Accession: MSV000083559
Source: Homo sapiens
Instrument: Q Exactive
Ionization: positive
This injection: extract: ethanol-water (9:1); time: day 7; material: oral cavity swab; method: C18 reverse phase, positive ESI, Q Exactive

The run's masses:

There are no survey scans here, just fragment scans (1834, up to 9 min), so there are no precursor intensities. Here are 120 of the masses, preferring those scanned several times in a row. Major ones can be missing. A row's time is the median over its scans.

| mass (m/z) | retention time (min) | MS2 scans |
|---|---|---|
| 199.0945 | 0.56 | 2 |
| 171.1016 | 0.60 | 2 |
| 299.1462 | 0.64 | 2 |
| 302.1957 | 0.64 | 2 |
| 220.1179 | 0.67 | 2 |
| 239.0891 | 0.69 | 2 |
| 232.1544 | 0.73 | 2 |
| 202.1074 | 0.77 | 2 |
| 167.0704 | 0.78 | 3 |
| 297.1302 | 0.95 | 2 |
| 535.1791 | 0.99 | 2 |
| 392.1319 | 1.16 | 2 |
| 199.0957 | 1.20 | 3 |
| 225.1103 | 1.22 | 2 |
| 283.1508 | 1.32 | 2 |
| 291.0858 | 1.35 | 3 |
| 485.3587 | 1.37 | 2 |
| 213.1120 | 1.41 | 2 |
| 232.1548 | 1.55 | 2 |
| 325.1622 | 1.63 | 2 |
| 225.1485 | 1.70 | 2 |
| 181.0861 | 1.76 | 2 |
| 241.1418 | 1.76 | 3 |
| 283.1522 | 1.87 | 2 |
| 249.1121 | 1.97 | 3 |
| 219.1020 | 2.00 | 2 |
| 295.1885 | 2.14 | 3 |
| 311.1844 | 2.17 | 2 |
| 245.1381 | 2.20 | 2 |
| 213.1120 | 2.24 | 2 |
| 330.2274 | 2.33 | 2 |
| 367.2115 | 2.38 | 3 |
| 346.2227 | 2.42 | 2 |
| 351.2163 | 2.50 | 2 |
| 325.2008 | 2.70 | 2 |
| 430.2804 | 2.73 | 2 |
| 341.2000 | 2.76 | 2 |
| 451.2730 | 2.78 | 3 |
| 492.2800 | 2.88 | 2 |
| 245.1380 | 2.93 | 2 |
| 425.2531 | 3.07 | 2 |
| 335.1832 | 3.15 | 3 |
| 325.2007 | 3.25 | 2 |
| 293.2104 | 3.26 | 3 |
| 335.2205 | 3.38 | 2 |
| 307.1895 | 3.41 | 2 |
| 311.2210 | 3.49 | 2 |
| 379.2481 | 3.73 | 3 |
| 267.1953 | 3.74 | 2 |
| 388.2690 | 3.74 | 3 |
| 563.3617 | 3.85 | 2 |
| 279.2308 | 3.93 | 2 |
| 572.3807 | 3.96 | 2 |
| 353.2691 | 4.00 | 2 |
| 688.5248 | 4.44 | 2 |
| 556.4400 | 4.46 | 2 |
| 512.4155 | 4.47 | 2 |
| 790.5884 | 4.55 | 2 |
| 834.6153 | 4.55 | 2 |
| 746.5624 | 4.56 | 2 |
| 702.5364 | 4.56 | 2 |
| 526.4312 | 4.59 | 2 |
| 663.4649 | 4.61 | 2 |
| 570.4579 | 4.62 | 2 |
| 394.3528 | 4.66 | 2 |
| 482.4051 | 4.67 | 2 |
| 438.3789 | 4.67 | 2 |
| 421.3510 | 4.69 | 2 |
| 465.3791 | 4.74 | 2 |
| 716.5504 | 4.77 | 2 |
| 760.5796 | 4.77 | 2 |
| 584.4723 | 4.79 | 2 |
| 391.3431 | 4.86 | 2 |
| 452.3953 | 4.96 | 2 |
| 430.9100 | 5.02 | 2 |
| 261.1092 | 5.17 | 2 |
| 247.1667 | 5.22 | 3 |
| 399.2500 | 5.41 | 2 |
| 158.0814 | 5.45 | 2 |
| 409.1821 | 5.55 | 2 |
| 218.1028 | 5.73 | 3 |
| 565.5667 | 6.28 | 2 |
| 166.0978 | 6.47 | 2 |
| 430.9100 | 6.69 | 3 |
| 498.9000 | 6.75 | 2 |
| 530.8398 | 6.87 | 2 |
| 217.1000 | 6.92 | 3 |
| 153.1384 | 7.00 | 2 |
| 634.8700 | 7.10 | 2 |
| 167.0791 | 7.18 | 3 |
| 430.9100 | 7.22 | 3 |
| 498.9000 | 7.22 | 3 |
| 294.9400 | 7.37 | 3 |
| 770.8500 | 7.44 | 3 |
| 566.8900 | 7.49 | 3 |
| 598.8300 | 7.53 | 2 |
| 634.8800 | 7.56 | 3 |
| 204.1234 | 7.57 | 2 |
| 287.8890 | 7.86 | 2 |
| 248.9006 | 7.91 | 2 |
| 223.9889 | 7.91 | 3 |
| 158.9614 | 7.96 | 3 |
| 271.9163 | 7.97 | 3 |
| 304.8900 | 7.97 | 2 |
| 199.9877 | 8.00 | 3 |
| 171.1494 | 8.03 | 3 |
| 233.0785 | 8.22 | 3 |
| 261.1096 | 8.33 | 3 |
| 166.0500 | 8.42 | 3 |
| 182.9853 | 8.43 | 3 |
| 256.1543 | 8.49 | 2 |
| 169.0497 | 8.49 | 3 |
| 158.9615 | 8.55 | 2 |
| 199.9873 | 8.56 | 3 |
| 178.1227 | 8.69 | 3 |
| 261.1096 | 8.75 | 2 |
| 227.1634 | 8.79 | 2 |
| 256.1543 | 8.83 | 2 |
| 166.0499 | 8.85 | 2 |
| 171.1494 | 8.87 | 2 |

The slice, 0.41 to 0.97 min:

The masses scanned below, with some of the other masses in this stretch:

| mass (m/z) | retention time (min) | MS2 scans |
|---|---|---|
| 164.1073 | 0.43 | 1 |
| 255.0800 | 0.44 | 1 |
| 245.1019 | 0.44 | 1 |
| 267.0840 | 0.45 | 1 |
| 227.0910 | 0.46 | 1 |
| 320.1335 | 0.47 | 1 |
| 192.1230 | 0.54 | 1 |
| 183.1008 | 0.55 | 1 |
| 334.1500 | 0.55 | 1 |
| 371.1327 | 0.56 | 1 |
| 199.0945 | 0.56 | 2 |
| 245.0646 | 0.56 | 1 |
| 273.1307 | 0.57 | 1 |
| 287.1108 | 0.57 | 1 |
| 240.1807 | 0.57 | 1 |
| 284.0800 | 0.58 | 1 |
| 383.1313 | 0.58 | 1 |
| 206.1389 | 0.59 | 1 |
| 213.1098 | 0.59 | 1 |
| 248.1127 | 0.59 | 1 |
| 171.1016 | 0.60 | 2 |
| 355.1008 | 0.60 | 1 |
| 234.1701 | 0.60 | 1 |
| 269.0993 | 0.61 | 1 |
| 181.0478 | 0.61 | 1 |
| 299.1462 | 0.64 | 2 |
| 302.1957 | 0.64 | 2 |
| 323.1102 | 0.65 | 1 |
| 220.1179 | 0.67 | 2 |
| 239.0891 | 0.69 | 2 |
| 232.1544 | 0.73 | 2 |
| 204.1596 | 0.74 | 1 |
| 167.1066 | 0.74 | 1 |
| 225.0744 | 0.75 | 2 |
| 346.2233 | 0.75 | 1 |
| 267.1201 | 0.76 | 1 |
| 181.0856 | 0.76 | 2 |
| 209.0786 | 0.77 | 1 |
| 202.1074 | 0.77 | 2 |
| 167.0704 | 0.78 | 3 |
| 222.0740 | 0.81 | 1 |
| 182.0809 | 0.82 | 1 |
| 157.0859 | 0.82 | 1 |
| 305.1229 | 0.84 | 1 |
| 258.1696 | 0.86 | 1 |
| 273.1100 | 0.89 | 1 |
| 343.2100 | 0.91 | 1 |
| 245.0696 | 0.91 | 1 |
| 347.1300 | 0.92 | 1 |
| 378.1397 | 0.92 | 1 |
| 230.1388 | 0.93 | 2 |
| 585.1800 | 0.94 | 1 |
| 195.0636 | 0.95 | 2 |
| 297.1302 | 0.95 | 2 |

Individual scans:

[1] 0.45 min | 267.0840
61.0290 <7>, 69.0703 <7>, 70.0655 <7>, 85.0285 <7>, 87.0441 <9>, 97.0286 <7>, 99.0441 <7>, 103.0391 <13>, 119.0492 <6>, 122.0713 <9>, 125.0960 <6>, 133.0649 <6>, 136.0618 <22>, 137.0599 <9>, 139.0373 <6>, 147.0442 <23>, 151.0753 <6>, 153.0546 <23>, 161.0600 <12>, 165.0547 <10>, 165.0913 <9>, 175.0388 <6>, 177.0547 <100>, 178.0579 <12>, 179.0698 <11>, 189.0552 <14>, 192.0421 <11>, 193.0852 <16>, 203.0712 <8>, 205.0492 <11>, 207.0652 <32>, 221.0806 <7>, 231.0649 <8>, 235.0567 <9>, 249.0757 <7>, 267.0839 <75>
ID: The ion is C11H16NaO6+. Another ion of the same compound would help confirm this.

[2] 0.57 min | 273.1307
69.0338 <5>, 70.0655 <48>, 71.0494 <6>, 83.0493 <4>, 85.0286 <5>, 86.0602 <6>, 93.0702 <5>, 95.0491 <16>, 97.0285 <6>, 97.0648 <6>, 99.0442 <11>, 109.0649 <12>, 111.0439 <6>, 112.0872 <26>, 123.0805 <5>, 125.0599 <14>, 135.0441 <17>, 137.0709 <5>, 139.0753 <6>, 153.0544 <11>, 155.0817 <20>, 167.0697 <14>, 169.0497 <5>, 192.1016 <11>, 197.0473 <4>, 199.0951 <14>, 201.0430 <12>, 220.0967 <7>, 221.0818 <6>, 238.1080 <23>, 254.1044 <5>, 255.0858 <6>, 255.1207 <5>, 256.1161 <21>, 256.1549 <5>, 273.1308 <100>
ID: By mass alone: 93.0702 C7H9+, 86.0602 C4H8NO+, 71.0494 C4H7O+, 70.0655 C4H8N+, 69.0338 C4H5O+. Often a marker: 70.0655 (proline immonium); isomers are possible.

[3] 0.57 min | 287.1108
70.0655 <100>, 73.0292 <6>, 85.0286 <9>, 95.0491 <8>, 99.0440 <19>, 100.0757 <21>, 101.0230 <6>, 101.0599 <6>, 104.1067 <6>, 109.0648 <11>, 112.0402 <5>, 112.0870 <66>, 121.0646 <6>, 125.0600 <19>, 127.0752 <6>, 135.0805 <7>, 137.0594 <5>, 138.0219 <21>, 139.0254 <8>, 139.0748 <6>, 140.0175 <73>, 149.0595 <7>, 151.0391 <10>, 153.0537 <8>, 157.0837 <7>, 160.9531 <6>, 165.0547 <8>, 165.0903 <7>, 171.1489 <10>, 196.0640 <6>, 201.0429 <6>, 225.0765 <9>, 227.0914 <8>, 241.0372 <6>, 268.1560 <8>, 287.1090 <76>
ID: By mass alone: 125.0600 C7H9O2+, 104.1067 C5H14NO+, 101.0230 C4H5O3+, 85.0286 C4H5O2+, 70.0655 C4H8N+. Often a marker: 70.0655 (proline immonium); isomers are possible.

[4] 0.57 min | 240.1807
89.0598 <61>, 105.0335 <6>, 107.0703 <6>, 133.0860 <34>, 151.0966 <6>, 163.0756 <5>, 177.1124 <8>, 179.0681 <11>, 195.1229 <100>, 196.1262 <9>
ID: Losses from the precursor: C2H7N to 195.1229. [M+NH4]+ of C10H22O5, probably 3,6,9,12-Tetraoxatetradecan-1-ol, CCOCCOCCOCCOCCO. Class: Organooxygen compounds.
Structure candidates for C10H22O5 [M+NH4]+, most likely first: 3,6,9,12-Tetraoxatetradecan-1-ol, CCOCCOCCOCCOCCO 0.72 | none of these 0.28

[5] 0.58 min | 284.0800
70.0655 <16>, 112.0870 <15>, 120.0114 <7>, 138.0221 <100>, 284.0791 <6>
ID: Losses from the precursor: C6H10O4 to 138.0221. By mass alone: 70.0655 C4H8N+. Often a marker: 70.0655 (proline immonium); isomers are possible.

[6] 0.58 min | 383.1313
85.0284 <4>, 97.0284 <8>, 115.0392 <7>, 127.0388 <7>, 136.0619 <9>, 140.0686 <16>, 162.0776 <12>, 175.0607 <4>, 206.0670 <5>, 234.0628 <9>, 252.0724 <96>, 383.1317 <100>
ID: Ion formula probably C16H24NaO9+. This scan alone may not settle the call. Much of the strong signal is not assigned to this ion.

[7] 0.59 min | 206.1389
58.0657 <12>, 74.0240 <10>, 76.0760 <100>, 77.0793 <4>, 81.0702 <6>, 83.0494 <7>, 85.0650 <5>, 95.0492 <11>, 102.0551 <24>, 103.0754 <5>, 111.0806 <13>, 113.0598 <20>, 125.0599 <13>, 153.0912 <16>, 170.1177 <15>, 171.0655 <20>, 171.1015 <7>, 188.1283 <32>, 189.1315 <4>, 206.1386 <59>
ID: The ion is C9H20NO4+.

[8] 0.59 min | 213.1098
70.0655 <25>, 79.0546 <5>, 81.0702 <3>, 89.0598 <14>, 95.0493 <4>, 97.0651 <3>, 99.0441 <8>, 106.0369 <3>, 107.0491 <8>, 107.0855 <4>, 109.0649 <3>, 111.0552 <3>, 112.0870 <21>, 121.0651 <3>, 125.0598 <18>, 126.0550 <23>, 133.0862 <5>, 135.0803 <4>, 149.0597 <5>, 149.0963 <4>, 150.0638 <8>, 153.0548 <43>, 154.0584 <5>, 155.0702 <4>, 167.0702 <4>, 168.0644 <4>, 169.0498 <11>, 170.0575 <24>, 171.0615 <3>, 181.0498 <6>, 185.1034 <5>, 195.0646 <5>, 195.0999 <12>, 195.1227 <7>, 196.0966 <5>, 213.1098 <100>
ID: Losses from the precursor: H2O to 195.0999. By mass alone: 133.0862 C6H13O3+, 89.0598 C4H9O2+, 70.0655 C4H8N+. Often a marker: 89.0598 (polyethylene glycol unit), 70.0655 (proline immonium); isomers are possible.

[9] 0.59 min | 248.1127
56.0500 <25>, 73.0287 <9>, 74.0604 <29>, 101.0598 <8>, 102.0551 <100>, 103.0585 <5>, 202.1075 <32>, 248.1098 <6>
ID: Ion formula probably C10H18NO6+. Class: Carboxylic acids and derivatives.

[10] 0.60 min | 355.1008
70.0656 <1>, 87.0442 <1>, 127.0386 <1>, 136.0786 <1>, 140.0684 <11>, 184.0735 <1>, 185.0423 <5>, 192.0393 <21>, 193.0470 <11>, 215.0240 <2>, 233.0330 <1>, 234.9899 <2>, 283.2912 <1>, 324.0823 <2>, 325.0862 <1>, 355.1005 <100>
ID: Losses from the precursor: C6H10O5 to 193.0470. C14H20NaO9+; most likely C14H20O9 as [M+Na]+. No structure assigned.
Structure candidates for C14H20O9 [M+Na]+, most likely first: Leonuriside A, COc1cc(O)cc(OC)c1OC1OC(CO)C(O)C(O)C1O 0.08 | Koaburaside, COc1cc(OC2OC(CO)C(O)C(O)C2O)cc(OC)c1O 0.05 | none of these 0.87

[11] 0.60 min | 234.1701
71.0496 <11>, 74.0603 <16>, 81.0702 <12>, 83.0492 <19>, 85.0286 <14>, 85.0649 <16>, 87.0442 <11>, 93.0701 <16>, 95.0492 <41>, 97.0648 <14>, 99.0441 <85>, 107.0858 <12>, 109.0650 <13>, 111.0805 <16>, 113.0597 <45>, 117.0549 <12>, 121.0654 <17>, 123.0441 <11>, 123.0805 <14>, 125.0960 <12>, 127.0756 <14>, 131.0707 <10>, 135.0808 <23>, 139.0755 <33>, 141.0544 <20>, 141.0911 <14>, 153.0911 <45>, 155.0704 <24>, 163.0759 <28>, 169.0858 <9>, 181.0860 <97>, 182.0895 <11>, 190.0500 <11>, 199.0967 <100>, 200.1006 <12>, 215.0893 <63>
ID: C11H24NO4+; most likely C11H20O4 as [M+NH4]+. No structure assigned. This scan alone may not settle the call.

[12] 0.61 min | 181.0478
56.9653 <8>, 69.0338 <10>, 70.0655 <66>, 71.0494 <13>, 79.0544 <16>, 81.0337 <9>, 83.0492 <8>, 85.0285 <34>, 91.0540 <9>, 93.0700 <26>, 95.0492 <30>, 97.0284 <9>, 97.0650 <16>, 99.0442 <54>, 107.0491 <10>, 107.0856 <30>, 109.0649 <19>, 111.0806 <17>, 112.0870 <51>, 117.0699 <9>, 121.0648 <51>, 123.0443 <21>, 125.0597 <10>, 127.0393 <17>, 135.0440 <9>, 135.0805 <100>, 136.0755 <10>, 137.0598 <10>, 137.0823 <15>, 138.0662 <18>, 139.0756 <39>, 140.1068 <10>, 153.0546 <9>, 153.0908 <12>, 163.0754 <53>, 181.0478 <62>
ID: By mass alone: 127.0393 C6H7O3+, 97.0650 C6H9O+, 93.0700 C7H9+, 85.0285 C4H5O2+, 79.0544 C6H7+.

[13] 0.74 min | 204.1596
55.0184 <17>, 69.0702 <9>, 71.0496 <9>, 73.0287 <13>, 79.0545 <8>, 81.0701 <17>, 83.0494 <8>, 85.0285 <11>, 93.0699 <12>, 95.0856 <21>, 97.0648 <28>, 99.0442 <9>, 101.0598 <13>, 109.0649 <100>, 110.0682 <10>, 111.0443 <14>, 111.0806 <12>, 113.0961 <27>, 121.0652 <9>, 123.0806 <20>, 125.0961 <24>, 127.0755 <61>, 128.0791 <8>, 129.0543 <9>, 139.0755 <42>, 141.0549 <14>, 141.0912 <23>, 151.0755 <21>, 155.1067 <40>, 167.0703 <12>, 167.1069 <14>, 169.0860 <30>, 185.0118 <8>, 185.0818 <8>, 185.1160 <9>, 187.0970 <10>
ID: Losses from the precursor: C3H9NO2 to 113.0961. C10H22NO3+; most likely C10H18O3 as [M+NH4]+. No structure assigned.

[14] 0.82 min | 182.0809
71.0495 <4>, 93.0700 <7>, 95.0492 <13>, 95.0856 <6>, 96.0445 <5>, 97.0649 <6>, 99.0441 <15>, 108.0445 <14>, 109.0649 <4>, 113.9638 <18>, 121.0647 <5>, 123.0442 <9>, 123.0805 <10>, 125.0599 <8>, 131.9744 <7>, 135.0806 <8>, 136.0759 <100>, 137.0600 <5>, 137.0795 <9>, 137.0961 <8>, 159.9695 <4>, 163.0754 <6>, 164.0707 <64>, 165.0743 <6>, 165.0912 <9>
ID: C9H12NO3+; most likely C9H11NO3 as [M+H]+. No structure assigned.

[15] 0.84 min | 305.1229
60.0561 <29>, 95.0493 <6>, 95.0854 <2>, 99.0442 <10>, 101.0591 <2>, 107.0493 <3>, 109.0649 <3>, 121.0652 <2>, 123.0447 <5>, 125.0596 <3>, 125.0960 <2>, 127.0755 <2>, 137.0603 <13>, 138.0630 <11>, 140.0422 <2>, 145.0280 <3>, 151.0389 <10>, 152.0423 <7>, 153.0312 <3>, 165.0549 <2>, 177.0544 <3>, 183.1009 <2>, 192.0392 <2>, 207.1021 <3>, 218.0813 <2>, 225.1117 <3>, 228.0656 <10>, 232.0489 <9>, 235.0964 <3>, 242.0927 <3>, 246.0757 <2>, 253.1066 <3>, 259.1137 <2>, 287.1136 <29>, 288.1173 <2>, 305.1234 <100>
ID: C13H21O8+ fits the precursor's mass; [M+H]+ of C13H20O8. Structure not assigned.

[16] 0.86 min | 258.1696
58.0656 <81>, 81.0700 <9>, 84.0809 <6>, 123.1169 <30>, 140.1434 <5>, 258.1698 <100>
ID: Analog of 2,2,6,6-Tetramethyl-4-piperidinyl methacrylate (C=C(C)C(=O)OC1CC(C)(C)NC(C)(C)C1); mass difference +31.9898, +O2. Formula C13H23NO4, [M+H]+. Suggests two more oxygens. The link is tentative.

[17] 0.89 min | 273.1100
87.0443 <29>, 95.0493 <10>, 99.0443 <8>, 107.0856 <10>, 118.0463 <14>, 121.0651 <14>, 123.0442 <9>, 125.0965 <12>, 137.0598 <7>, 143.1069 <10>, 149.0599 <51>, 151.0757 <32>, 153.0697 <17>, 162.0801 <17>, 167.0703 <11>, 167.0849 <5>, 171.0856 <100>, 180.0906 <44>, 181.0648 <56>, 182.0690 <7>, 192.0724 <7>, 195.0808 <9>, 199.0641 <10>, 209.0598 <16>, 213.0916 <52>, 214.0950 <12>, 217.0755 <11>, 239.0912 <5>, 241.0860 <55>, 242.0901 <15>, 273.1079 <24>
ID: By mass alone: 143.1069 C8H15O2+, 125.0965 C8H13O+, 121.0651 C8H9O+, 107.0856 C8H11+, 87.0443 C4H7O2+.

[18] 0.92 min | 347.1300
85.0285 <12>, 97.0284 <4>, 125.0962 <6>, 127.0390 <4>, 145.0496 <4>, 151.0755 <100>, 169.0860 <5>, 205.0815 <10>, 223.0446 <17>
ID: By mass alone: 85.0285 C4H5O2+. Tentative formulas, best first: C13H24NaO9+, score 0.10.

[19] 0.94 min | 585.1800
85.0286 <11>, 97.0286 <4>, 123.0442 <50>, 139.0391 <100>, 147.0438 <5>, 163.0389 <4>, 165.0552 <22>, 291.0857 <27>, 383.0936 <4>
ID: C26H33O15+; most likely C26H32O15 as [M+H]+. No structure assigned. Class: Flavonoids.

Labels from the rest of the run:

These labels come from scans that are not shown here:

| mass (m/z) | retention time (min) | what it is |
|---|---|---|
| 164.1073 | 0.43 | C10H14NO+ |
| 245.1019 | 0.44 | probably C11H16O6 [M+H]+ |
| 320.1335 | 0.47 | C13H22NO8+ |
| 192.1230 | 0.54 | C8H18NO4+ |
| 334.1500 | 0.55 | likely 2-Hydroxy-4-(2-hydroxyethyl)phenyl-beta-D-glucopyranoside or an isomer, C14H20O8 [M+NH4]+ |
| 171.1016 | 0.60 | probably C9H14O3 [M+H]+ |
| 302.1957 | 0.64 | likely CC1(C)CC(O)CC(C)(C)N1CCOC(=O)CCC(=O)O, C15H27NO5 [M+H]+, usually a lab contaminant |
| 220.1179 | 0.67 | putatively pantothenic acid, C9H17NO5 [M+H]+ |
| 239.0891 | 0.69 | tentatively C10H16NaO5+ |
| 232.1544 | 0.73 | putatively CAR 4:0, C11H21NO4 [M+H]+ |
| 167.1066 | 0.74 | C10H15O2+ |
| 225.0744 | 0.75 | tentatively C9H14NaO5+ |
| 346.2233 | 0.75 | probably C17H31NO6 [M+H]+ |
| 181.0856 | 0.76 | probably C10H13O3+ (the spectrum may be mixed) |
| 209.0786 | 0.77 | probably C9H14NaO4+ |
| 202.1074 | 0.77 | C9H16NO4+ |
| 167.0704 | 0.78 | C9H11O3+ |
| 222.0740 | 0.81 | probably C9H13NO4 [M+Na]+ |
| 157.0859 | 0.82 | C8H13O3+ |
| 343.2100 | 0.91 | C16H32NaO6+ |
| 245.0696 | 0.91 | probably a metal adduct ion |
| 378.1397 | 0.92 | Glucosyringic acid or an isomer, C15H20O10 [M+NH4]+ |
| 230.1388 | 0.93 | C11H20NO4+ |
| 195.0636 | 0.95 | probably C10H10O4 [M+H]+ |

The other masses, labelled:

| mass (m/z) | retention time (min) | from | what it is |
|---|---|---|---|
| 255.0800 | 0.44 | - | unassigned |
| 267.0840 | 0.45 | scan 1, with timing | probably [M+Na]+ of the molecule that gives 245.1019 (C11H16O6) |
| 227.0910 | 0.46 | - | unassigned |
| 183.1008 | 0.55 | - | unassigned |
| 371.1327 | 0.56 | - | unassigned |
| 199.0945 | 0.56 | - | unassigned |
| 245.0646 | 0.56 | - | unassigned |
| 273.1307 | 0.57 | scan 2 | unassigned |
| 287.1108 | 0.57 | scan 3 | unassigned |
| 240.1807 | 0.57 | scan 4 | likely 3,6,9,12-Tetraoxatetradecan-1-ol, C10H22O5 [M+NH4]+, usually a lab contaminant |
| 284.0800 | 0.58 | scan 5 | unassigned |
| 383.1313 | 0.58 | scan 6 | tentatively C16H24NaO9+ (the spectrum may be mixed) |
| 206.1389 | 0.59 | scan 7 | C9H20NO4+ |
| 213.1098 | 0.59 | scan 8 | unassigned |
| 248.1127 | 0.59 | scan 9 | tentatively C10H18NO6+ |
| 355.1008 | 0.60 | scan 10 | probably C14H20O9 [M+Na]+ |
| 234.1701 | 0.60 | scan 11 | probably C11H20O4 [M+NH4]+ |
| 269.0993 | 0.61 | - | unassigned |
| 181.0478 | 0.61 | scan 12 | unassigned |
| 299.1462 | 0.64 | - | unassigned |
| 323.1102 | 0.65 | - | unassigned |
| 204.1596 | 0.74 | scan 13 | probably C10H18O3 [M+NH4]+ |
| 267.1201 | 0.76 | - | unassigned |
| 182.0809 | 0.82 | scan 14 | probably C9H11NO3 [M+H]+ |
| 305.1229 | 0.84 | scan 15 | probably C13H20O8 [M+H]+ |
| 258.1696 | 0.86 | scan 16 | probably C13H23NO4 [M+H]+ |
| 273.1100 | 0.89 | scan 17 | unassigned |
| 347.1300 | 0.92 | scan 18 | unassigned |
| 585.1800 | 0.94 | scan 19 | probably C26H32O15 [M+H]+ |
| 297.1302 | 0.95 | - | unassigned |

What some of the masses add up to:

- At 0.44 min, 2 masses probably come from one molecule, C11H16O6: 245.1019 [M+H]+ and 267.0840 [M+Na]+.